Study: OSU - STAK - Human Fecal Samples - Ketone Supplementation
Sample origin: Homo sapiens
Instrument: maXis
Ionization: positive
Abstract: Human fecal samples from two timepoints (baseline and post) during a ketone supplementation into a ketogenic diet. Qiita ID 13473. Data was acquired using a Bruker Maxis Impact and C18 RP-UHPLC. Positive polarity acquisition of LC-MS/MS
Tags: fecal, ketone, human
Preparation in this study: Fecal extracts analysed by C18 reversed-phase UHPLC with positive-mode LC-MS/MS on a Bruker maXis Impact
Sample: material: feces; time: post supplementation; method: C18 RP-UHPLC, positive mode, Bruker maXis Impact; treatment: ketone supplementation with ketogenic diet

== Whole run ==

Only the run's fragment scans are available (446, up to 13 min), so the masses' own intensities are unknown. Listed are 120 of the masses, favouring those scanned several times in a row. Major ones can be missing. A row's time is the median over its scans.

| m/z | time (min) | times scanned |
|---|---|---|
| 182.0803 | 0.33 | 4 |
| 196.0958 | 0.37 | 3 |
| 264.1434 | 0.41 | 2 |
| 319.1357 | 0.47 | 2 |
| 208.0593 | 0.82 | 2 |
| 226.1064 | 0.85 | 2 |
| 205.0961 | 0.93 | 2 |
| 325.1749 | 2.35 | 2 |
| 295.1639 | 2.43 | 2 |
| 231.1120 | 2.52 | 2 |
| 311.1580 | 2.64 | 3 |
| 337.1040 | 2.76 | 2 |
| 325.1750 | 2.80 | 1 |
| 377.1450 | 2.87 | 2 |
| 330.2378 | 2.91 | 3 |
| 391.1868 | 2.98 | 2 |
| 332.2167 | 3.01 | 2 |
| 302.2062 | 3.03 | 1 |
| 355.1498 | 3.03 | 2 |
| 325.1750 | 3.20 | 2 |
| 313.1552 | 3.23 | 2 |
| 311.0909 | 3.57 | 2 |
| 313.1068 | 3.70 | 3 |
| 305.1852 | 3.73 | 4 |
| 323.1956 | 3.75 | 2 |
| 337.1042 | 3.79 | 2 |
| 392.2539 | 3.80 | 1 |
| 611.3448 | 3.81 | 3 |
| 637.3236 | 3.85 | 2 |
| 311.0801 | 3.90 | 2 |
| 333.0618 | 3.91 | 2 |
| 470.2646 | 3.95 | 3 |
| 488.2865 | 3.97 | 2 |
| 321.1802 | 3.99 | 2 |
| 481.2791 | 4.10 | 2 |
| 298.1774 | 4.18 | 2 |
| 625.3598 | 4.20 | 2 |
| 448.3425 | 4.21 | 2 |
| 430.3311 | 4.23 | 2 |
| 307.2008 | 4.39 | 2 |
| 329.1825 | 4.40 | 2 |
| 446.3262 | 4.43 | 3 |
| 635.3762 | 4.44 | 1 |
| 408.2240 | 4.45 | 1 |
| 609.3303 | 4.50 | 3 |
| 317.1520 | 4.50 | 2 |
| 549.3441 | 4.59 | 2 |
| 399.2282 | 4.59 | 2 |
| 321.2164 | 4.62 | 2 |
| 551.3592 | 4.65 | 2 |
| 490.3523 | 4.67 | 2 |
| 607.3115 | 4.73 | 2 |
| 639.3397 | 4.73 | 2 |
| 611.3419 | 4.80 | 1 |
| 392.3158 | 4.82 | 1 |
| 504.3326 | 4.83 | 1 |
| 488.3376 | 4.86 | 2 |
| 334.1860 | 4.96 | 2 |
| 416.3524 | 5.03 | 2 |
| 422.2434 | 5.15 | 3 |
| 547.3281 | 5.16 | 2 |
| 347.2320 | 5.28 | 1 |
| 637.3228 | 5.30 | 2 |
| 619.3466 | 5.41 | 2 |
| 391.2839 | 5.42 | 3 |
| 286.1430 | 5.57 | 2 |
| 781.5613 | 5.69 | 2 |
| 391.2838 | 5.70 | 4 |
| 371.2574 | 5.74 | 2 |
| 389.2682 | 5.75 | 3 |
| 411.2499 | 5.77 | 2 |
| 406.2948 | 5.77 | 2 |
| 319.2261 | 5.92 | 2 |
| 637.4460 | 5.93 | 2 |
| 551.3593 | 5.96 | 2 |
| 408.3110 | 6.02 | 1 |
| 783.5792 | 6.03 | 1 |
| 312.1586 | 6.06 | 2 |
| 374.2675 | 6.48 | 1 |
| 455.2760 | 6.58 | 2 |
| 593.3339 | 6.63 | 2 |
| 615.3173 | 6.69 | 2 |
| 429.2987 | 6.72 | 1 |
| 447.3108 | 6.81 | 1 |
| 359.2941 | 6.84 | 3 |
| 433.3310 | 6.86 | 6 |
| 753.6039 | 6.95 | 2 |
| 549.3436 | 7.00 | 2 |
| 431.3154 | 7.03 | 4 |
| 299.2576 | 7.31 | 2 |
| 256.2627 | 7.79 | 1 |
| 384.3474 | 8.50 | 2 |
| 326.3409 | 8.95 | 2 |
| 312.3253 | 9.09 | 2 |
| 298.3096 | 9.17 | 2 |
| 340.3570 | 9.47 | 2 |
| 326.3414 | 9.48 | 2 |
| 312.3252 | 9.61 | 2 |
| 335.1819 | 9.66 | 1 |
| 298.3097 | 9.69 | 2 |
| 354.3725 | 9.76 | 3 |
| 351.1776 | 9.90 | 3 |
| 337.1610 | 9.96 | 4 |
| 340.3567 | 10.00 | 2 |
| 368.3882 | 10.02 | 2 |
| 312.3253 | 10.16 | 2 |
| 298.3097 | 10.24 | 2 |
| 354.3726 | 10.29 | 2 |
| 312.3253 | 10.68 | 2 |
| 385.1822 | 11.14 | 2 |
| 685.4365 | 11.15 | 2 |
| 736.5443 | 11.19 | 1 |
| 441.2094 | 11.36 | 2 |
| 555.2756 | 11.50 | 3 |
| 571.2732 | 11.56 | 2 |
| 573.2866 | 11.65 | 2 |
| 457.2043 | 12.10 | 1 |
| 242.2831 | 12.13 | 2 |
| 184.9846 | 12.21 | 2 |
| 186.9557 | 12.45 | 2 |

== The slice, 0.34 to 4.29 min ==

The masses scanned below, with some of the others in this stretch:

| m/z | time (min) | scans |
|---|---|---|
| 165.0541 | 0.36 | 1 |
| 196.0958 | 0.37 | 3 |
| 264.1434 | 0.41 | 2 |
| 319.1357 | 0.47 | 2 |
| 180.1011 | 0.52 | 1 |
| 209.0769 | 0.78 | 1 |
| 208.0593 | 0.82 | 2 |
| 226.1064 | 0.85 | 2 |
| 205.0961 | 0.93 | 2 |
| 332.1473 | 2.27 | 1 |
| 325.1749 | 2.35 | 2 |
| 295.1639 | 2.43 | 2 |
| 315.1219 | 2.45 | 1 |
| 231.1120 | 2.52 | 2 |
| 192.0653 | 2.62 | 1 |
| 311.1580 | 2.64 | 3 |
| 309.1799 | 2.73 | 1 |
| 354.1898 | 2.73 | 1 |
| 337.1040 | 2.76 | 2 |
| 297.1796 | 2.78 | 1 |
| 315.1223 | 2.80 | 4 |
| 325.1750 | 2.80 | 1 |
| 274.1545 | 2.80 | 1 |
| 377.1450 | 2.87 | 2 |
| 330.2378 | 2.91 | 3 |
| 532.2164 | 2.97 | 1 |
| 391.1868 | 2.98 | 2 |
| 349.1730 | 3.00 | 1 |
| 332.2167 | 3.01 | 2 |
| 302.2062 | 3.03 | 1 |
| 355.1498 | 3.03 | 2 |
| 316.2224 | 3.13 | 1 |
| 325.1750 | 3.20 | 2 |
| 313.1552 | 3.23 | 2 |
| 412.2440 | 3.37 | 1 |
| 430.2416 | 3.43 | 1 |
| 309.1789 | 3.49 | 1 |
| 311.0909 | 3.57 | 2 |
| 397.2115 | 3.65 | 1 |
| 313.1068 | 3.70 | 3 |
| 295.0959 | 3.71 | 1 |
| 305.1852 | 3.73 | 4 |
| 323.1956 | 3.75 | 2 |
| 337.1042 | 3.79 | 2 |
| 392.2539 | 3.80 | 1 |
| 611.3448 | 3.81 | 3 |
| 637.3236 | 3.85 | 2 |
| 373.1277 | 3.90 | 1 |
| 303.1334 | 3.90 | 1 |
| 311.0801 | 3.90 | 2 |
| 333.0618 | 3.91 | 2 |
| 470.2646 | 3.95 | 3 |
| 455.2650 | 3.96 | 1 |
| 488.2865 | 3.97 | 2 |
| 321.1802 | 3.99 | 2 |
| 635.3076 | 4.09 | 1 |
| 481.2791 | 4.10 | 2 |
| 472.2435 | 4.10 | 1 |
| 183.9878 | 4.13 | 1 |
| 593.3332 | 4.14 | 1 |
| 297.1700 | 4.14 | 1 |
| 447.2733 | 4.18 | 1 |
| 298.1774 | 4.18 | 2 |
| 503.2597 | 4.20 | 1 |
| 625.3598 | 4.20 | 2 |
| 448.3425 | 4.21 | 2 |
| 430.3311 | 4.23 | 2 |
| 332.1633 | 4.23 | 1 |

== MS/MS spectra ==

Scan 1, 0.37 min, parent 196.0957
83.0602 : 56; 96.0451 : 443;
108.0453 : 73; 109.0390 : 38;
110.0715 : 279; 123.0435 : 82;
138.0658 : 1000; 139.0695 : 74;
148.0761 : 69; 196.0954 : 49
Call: The ion is C10H14NO3+. This scan alone may not settle the call.

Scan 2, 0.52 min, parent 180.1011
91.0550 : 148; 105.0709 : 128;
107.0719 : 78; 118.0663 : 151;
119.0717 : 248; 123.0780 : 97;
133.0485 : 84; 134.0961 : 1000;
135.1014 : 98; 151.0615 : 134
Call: Tentative composition C10H14NO2+. May be an in-source fragment. Estimated probability 0.54.
Fragment ions:
  151.0615: C8H9NO2+•
  134.0961: C9H12N+ loss of CH2O2
  91.0550: C7H7+ loss of C3H7NO2

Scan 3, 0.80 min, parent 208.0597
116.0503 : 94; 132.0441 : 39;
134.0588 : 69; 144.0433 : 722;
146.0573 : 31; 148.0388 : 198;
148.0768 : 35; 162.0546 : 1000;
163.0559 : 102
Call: Tentative composition C10H10NO4+. The call may need more than this one scan. Estimated probability 0.84.
Fragment ions:
  162.0546: C9H8NO2+ loss of CH2O2
  148.0388: C8H6NO2+ loss of C2H4O2
  144.0433: C9H6NO+ loss of CH2O2 + H2O
  134.0588: C8H8NO+ loss of C2H2O3
Structure candidates for C10H9NO4 [M+H]+, most likely first:
  2-(7-hydroxy-2-oxo-1,3-dihydroindol-3-yl)acetic acid, O=C(O)CC1C(=O)Nc2c(O)cccc21 (10%)
  2-(6-hydroxy-2-oxo-1,3-dihydroindol-3-yl)acetic acid, O=C(O)CC1C(=O)Nc2cc(O)ccc21 (3%)
  none of these (87%)

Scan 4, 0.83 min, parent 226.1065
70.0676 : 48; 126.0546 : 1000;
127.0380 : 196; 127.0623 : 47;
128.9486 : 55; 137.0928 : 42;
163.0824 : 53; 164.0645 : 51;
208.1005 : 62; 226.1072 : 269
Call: Tentative composition C11H16NO4+. This scan alone may not settle the call. Estimated probability 0.75.
Fragment ions:
  226.1072: precursor
  127.0380: C6H7O3+ loss of C5H9NO
  126.0546: C6H8NO2+

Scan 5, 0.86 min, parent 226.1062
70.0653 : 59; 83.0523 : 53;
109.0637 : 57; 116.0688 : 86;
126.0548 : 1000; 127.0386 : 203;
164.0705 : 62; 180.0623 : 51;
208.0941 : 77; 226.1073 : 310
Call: Tentative composition C11H16NO4+. This scan alone may not settle the call. Estimated probability 0.72.
Fragment ions:
  226.1073: precursor
  164.0705: C9H10NO2+ loss of C2H6O2
  127.0386: C6H7O3+ loss of C5H9NO
  126.0548: C6H8NO2+
  109.0637: C7H9O+
  70.0653: C4H8N+

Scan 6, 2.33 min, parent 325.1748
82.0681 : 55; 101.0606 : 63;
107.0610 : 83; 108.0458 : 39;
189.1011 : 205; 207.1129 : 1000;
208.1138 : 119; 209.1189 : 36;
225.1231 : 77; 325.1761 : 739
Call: Tentative composition C16H25N2O5+. This scan alone may not settle the call. Estimated probability 0.81.
Fragment ions:
  325.1761: precursor
  225.1231: C11H17N2O3+
  207.1129: C11H15N2O2+
  189.1011: C11H13N2O+
  107.0610: C6H7N2+

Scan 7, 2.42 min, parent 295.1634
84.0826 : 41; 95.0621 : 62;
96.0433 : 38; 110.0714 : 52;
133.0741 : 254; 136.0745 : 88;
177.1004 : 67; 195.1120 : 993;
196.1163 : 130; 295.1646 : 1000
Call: The ion is C15H23N2O4+. This scan alone may not settle the call. Estimated probability 0.94.
Fragment ions:
  295.1646: precursor
  195.1120: C10H15N2O2+
  136.0745: C8H10NO+

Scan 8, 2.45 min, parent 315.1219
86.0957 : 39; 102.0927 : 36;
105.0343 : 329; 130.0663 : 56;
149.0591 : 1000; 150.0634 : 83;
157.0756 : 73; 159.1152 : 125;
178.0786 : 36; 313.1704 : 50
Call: [M+H]+ of C18H18O5; a weak lead is Diethylene glycol dibenzoate, O=C(OCCOCCOC(=O)c1ccccc1)c1ccccc1 or something close to it. This scan alone may not settle the call. Estimated probability 0.54.
Fragment ions:
  149.0591: C9H9O2+
  105.0343: C7H5O+
Structure candidates for C18H18O5 [M+H]+, most likely first:
  Diethylene glycol dibenzoate, O=C(OCCOCCOC(=O)c1ccccc1)c1ccccc1 (34%)
  none of these (66%)

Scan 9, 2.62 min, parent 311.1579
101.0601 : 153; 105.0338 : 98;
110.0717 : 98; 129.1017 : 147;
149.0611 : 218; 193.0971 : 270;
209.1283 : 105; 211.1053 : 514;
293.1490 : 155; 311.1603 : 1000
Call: Fragments with one fitting formula: 101.0601 C5H9O2+.

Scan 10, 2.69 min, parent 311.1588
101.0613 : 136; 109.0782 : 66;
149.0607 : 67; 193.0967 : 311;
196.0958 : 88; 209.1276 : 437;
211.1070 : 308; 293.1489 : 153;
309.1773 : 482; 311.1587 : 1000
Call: Losses from the precursor: H2O to 293.1489.

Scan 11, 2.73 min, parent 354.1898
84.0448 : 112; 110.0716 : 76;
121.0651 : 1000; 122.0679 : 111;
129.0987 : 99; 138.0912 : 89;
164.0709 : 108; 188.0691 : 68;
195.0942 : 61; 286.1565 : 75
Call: Fragments with one fitting formula: 138.0912 C8H12NO+, 121.0651 C8H9O+, 84.0448 C4H6NO+.

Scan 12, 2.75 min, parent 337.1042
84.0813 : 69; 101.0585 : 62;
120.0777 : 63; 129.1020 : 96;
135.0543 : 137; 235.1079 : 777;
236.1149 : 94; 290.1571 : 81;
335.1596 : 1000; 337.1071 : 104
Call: Tentative composition C18H18NaO5+. This ion alone may not settle the call.

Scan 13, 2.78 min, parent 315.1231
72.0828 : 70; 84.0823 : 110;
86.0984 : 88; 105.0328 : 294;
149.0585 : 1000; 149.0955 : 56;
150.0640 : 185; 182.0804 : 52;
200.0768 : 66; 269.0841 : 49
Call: Tentative formulas, best first: C19H15N4O+ 0.21.

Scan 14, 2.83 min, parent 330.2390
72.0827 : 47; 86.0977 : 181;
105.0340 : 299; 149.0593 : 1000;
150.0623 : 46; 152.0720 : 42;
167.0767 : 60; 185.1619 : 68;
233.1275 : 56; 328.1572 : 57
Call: C16H32N3O4+; most likely C16H31N3O4 as [M+H]+. No structure assigned. This scan alone may not settle the call. Estimated probability 0.85.
Fragment ions:
  149.0593: C9H9O2+
  105.0340: C7H5O+
Structure candidates for C16H31N3O4 [M+H]+, most likely first:
  Val-Val-Ile, CCC(C)C(NC(=O)C(NC(=O)C(N)C(C)C)C(C)C)C(=O)O (6%)
  Val-Val-Leu, CC(C)CC(NC(=O)C(NC(=O)C(N)C(C)C)C(C)C)C(=O)O (4%)
  none of these (90%)

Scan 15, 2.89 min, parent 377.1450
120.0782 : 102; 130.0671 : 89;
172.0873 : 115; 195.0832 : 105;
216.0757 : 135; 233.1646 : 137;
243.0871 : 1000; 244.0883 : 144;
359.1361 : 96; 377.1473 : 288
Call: Tentatively Riboflavin, Cc1cc2nc3c(=O)[nH]c(=O)nc-3n(CC(O)C(O)C(O)CO)c2cc1C (C17H20N4O6, [M+H]+). Estimated probability 0.66. Likely class: Pteridines and derivatives.
Fragment ions:
  377.1473: precursor
  359.1361: C17H19N4O5+ loss of H2O
  243.0871: C12H11N4O2+
  233.1646: C14H21N2O+
  216.0757: C11H10N3O2+
  172.0873: C10H10N3+
Structure candidates for C17H20N4O6 [M+H]+, most likely first:
  Riboflavin, Cc1cc2nc3c(=O)[nH]c(=O)nc-3n(CC(O)C(O)C(O)CO)c2cc1C (66%)
  Cc1cc2nc(-c3nnco3)c(=O)n(CC(O)C(O)C(O)CO)c2cc1C (6%)
  Cc1cccc2c1nc1c(=O)n(C)c(=O)nc-1n2CC(O)C(O)C(O)CO (6%)
  Cc1cc2nc3[nH]c(=O)n(CC(O)C(O)C(O)CO)c(=O)c3nc2cc1C (5%)
  none of these (17%)

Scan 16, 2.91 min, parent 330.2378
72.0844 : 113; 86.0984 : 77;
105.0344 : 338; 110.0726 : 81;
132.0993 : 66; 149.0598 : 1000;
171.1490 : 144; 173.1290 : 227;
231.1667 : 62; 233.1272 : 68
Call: C16H32N3O4+; most likely C16H31N3O4 as [M+H]+. No structure assigned. This scan alone may not settle the call. Estimated probability 0.93.
Fragment ions:
  173.1290: C8H17N2O2+
  171.1490: C9H19N2O+
  149.0598: C9H9O2+
Structure candidates for C16H31N3O4 [M+H]+, most likely first:
  Leu-Val-Val, CC(C)CC(N)C(=O)NC(C(=O)NC(C(=O)O)C(C)C)C(C)C (7%)
  Ile-Val-Val, CCC(C)C(N)C(=O)NC(C(=O)NC(C(=O)O)C(C)C)C(C)C (4%)
  Val-Leu-Val, CC(C)CC(NC(=O)C(N)C(C)C)C(=O)NC(C(=O)O)C(C)C (4%)
  none of these (85%)

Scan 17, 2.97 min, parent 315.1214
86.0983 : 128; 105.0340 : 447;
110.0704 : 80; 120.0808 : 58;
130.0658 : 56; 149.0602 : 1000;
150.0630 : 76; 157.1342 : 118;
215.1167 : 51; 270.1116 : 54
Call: Fragments with one fitting formula: 120.0808 C8H10N+, 110.0704 C5H8N3+.

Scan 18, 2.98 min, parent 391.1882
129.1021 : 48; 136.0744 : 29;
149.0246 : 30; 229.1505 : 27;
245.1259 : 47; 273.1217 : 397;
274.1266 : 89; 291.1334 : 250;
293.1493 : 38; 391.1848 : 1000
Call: Fragments with one fitting formula: 129.1021 C6H13N2O+.

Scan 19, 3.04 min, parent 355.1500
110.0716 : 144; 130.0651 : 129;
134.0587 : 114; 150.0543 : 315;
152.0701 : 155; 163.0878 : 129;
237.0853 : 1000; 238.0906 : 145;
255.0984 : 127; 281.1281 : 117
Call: Losses from the precursor: C8H13NO5 to 152.0701. Fragments with one fitting formula: 130.0651 C9H8N+.

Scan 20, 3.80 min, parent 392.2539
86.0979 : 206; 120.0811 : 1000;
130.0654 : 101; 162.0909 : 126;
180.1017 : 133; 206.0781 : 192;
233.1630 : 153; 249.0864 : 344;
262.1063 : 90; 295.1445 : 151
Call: Tentative composition C21H34N3O4+. Estimated probability 0.76.
Fragment ions:
  262.1063: C14H16NO4+
  249.0864: C12H13N2O4+
  180.1017: C10H14NO2+
  162.0909: C10H12NO+
  130.0654: C9H8N+
  120.0811: C8H10N+
Structure candidates for C21H33N3O4 [M+H]+, most likely first:
  Phe-Leu-Ile, CCC(C)C(NC(=O)C(CC(C)C)NC(=O)C(N)Cc1ccccc1)C(=O)O (10%)
  Ile-Phe-Leu, CCC(C)C(N)C(=O)NC(Cc1ccccc1)C(=O)NC(CC(C)C)C(=O)O (10%)
  Phe-Ile-Ile, CCC(C)C(NC(=O)C(NC(=O)C(N)Cc1ccccc1)C(C)CC)C(=O)O (8%)
  Leu-Phe-Leu, CC(C)CC(N)C(=O)NC(Cc1ccccc1)C(=O)NC(CC(C)C)C(=O)O (7%)
  Phe-Leu-Leu, CC(C)CC(NC(=O)C(CC(C)C)NC(=O)C(N)Cc1ccccc1)C(=O)O (7%)
  none of these (58%)

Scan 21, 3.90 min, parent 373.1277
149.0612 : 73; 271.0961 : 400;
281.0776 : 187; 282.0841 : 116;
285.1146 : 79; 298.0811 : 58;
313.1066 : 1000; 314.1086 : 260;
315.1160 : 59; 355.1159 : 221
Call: C20H21O7+; most likely C20H20O7 as [M+H]+. No structure assigned. This scan alone may not settle the call. Estimated probability 0.82.
Fragment ions:
  355.1159: C20H19O6+ loss of H2O
  313.1066: C18H17O5+ loss of C2H4O2
  271.0961: C16H15O4+

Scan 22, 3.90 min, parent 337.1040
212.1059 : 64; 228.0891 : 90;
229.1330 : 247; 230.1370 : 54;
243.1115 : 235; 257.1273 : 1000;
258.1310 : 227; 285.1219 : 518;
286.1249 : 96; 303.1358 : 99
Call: The ion is C18H18NaO5+. This ion alone may not settle the call. Some main peaks are unassigned, so the spectrum may be mixed.

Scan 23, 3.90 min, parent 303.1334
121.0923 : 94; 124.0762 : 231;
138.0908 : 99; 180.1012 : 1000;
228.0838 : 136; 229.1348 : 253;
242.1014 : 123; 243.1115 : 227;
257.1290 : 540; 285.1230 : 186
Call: C16H19N2O4+; most likely C16H18N2O4 as [M+H]+. No structure assigned. This scan alone may not settle the call. Estimated probability 0.91.
Fragment ions:
  285.1230: C16H17N2O3+ loss of H2O
  257.1290: C15H17N2O2+ loss of CH2O2
  243.1115: C14H15N2O2+ loss of C2H4O2
  180.1012: C10H14NO2+
  138.0908: C8H12NO+
  124.0762: C7H10NO+

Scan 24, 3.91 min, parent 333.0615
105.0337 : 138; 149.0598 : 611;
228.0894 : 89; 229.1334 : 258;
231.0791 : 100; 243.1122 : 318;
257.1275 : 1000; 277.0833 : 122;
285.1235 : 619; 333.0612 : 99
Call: The ion is C12H14N4NaO4S+. This ion alone may not settle the call. Some main peaks are unassigned, so the spectrum may be mixed.

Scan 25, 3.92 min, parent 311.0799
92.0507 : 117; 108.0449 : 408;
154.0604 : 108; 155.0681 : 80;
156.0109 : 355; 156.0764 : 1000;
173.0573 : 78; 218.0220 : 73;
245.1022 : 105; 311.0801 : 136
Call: [M+H]+ of C12H14N4O4S, probably Sulfadimethoxine, COc1cc(NS(=O)(=O)c2ccc(N)cc2)nc(OC)n1. Estimated probability 0.79. Likely class: Benzene and substituted derivatives.
Fragment ions:
  311.0801: precursor
  245.1022: C12H13N4O2+ loss of H2O2S
  218.0220: C6H8N3O4S+ from *S(=O)(=O)Nc1cc(OC)nc(OC)n1
  156.0764: C6H10N3O2+ from *Nc1cc(OC)nc(OC)n1
  156.0109: C6H6NO2S+ from *S(=O)(=O)c1ccc(N)cc1
  154.0604: C6H8N3O2+ from *Nc1cc(OC)nc(OC)n1
  108.0449: C6H6NO+
Structure candidates for C12H14N4O4S [M+H]+, most likely first:
  Sulfadimethoxine, COc1cc(NS(=O)(=O)c2ccc(N)cc2)nc(OC)n1 (79%)
  sulphamoprine, COc1cc(OC)nc(NS(=O)(=O)c2ccc(N)cc2)n1 (9%)
  Sulfadoxine, COc1ncnc(NS(=O)(=O)c2ccc(N)cc2)c1OC (5%)
  none of these (7%)

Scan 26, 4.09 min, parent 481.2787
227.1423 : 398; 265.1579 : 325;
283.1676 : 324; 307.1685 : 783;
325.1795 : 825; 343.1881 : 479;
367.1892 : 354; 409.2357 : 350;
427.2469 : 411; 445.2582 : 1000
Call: Losses from the precursor: 2 H2O to 445.2582, 3 H2O to 427.2469.

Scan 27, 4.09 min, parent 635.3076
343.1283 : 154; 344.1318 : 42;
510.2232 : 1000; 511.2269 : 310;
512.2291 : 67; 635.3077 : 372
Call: C34H43N4O8+; most likely C34H42N4O8 as [M+H]+. No structure assigned. This scan alone may not settle the call. Estimated probability 0.82.
Fragment ions:
  635.3077: precursor
  510.2232: C27H32N3O7+
  343.1283: C18H19N2O5+

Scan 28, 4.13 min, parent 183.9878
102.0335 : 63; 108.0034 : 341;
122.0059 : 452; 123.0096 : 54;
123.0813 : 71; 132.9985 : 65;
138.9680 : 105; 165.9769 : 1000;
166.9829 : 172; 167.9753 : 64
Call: Tentatively 2-hydroxysulfanyl-1,3-benzothiazole, OSc1nc2ccccc2s1 (C7H5NOS2, [M+H]+). Estimated probability 0.59.
Fragment ions:
  165.9769: C7H4NS2+ loss of H2O
  122.0059: C6H4NS+ loss of CH2OS
  108.0034: C6H4S+•
  102.0335: C7H4N+ loss of H2OS2
Structure candidates for C7H5NOS2 [M+H]+, most likely first:
  2-hydroxysulfanyl-1,3-benzothiazole, OSc1nc2ccccc2s1 (59%)
  none of these (41%)

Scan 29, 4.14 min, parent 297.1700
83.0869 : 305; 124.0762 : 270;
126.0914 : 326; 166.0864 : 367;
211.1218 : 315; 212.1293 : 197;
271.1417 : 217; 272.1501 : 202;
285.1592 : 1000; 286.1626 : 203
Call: Fragments with one fitting formula: 126.0914 C7H12NO+, 124.0762 C7H10NO+.

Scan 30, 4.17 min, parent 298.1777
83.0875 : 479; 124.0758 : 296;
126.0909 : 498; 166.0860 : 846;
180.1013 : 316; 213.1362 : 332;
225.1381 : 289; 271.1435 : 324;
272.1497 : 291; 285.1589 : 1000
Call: Fragments with one fitting formula: 124.0758 C7H10NO+.

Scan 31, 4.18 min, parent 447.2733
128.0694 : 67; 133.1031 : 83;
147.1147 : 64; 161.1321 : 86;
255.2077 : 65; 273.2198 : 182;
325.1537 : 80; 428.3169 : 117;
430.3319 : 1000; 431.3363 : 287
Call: Tentative composition C26H39O6+. This ion alone may not settle the call. Some main peaks are unassigned, so the spectrum may be mixed.

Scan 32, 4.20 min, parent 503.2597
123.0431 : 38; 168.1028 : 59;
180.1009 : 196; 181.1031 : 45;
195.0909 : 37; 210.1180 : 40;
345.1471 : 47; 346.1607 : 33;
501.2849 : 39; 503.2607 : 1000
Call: Tentative composition C26H40NaO8+. This ion alone may not settle the call.

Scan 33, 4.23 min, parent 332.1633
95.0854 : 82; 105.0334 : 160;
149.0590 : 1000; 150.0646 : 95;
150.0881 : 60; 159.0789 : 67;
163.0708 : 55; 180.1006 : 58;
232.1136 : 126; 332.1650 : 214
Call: Tentative composition C19H23FNO3+. The call may need more than this one scan. Estimated probability 0.62.
Fragment ions:
  332.1650: precursor
  232.1136: C14H15FNO+
  180.1006: C10H14NO2+
  149.0590: C9H9O2+
  105.0334: C7H5O+
  95.0854: C7H11+
Structure candidates for C19H22FNO3 [M+H]+, most likely first:
  COc1cc(OCC2CNCCC2c2ccc(F)cc2)ccc1O (33%)
  COc1ccc(OCC2CNCCC2c2ccc(F)cc2)cc1O (4%)
  none of these (63%)

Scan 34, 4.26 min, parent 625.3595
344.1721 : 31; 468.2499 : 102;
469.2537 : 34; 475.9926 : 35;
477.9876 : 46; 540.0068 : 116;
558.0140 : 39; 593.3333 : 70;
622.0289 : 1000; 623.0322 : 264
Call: Tentative composition C34H49N4O7+. This scan alone may not settle the call. Some main peaks are unassigned, so the spectrum may be mixed.

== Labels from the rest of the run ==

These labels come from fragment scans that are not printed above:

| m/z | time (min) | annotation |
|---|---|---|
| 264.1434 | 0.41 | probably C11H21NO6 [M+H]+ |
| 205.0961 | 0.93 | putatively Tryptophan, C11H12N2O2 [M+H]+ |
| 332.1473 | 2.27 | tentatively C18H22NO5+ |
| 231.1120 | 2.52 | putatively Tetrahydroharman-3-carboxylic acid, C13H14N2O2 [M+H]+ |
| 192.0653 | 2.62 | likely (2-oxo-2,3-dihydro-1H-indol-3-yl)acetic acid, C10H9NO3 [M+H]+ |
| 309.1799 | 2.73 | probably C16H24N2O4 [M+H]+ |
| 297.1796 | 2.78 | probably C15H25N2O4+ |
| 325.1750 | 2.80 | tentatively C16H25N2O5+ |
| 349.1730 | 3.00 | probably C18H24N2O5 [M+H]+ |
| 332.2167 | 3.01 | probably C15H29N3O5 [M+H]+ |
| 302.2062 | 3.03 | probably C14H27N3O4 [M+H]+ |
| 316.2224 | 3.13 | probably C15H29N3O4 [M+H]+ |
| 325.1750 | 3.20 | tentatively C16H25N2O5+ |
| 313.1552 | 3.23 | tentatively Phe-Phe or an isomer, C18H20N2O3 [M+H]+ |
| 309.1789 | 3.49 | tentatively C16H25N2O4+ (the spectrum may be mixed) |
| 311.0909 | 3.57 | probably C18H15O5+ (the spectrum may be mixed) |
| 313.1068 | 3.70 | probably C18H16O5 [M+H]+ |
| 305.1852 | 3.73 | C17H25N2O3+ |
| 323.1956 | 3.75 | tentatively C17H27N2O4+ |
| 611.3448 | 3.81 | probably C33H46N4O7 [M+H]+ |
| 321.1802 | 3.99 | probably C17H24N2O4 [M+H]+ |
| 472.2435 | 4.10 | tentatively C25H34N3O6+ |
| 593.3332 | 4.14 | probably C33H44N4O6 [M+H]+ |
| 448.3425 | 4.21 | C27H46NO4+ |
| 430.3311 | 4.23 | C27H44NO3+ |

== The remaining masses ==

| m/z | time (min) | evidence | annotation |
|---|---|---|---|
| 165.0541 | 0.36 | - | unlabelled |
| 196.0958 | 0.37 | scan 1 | probably C10H14NO3+ |
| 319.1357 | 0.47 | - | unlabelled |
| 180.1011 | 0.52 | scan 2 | tentatively C10H14NO2+ |
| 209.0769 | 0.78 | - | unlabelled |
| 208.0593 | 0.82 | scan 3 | tentatively C10H10NO4+ |
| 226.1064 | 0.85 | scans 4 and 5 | tentatively C11H16NO4+ |
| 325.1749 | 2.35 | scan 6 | tentatively C16H25N2O5+ |
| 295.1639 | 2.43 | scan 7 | probably C15H23N2O4+ |
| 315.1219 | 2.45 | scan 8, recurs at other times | tentatively Diethylene glycol dibenzoate or an isomer, C18H18O5 [M+H]+, usually a lab contaminant (perhaps background, or a peak's tail) |
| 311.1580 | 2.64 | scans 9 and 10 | unlabelled |
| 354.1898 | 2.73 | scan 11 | unlabelled |
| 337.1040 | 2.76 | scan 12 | tentatively C18H18NaO5+ |
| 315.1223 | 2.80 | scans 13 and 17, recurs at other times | unlabelled (perhaps background, or a peak's tail) |
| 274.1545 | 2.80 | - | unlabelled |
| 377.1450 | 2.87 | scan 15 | tentatively Riboflavin, C17H20N4O6 [M+H]+ |
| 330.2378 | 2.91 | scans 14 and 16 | probably C16H31N3O4 [M+H]+ |
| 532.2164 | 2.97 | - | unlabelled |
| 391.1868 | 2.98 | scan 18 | unlabelled |
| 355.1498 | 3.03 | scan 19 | unlabelled |
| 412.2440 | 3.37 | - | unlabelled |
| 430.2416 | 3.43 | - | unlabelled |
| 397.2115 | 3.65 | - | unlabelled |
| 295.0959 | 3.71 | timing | probably [M+H-H2O]+ of the molecule that gives 313.1068 (C18H16O5) |
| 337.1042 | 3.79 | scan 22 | probably C18H18NaO5+ (the spectrum may be mixed) |
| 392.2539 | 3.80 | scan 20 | tentatively C21H34N3O4+ |
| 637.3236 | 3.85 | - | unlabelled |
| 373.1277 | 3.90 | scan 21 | probably C20H20O7 [M+H]+ |
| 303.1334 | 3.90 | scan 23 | probably C16H18N2O4 [M+H]+ |
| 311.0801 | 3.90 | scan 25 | likely Sulfadimethoxine, C12H14N4O4S [M+H]+, often an added standard |
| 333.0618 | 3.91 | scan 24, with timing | probably [M+Na]+ of the molecule that gives 311.0801 (likely Sulfadimethoxine), often an added standard |
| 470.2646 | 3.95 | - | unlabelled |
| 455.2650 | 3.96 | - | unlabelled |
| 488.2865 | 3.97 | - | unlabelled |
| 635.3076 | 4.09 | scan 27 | probably C34H42N4O8 [M+H]+ |
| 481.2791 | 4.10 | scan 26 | unlabelled |
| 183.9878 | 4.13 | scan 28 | tentatively 2-hydroxysulfanyl-1,3-benzothiazole, C7H5NOS2 [M+H]+, usually a lab contaminant |
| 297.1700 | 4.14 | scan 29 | unlabelled |
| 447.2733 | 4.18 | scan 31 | tentatively C26H39O6+ (the spectrum may be mixed) |
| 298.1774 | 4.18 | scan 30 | unlabelled |
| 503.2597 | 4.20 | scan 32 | tentatively C26H40NaO8+ |
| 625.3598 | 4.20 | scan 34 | tentatively C34H49N4O7+ (the spectrum may be mixed) |
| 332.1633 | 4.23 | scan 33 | tentatively C19H23FNO3+ |

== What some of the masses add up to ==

- At 3.70 min, 2 masses probably come from one molecule, C18H16O5: 313.1068 [M+H]+ and 295.0959 [M+H-H2O]+.
- At 3.90 min, 2 masses probably come from one molecule, likely Sulfadimethoxine (C12H14N4O4S), often an added standard: 311.0801 [M+H]+ and 333.0618 [M+Na]+.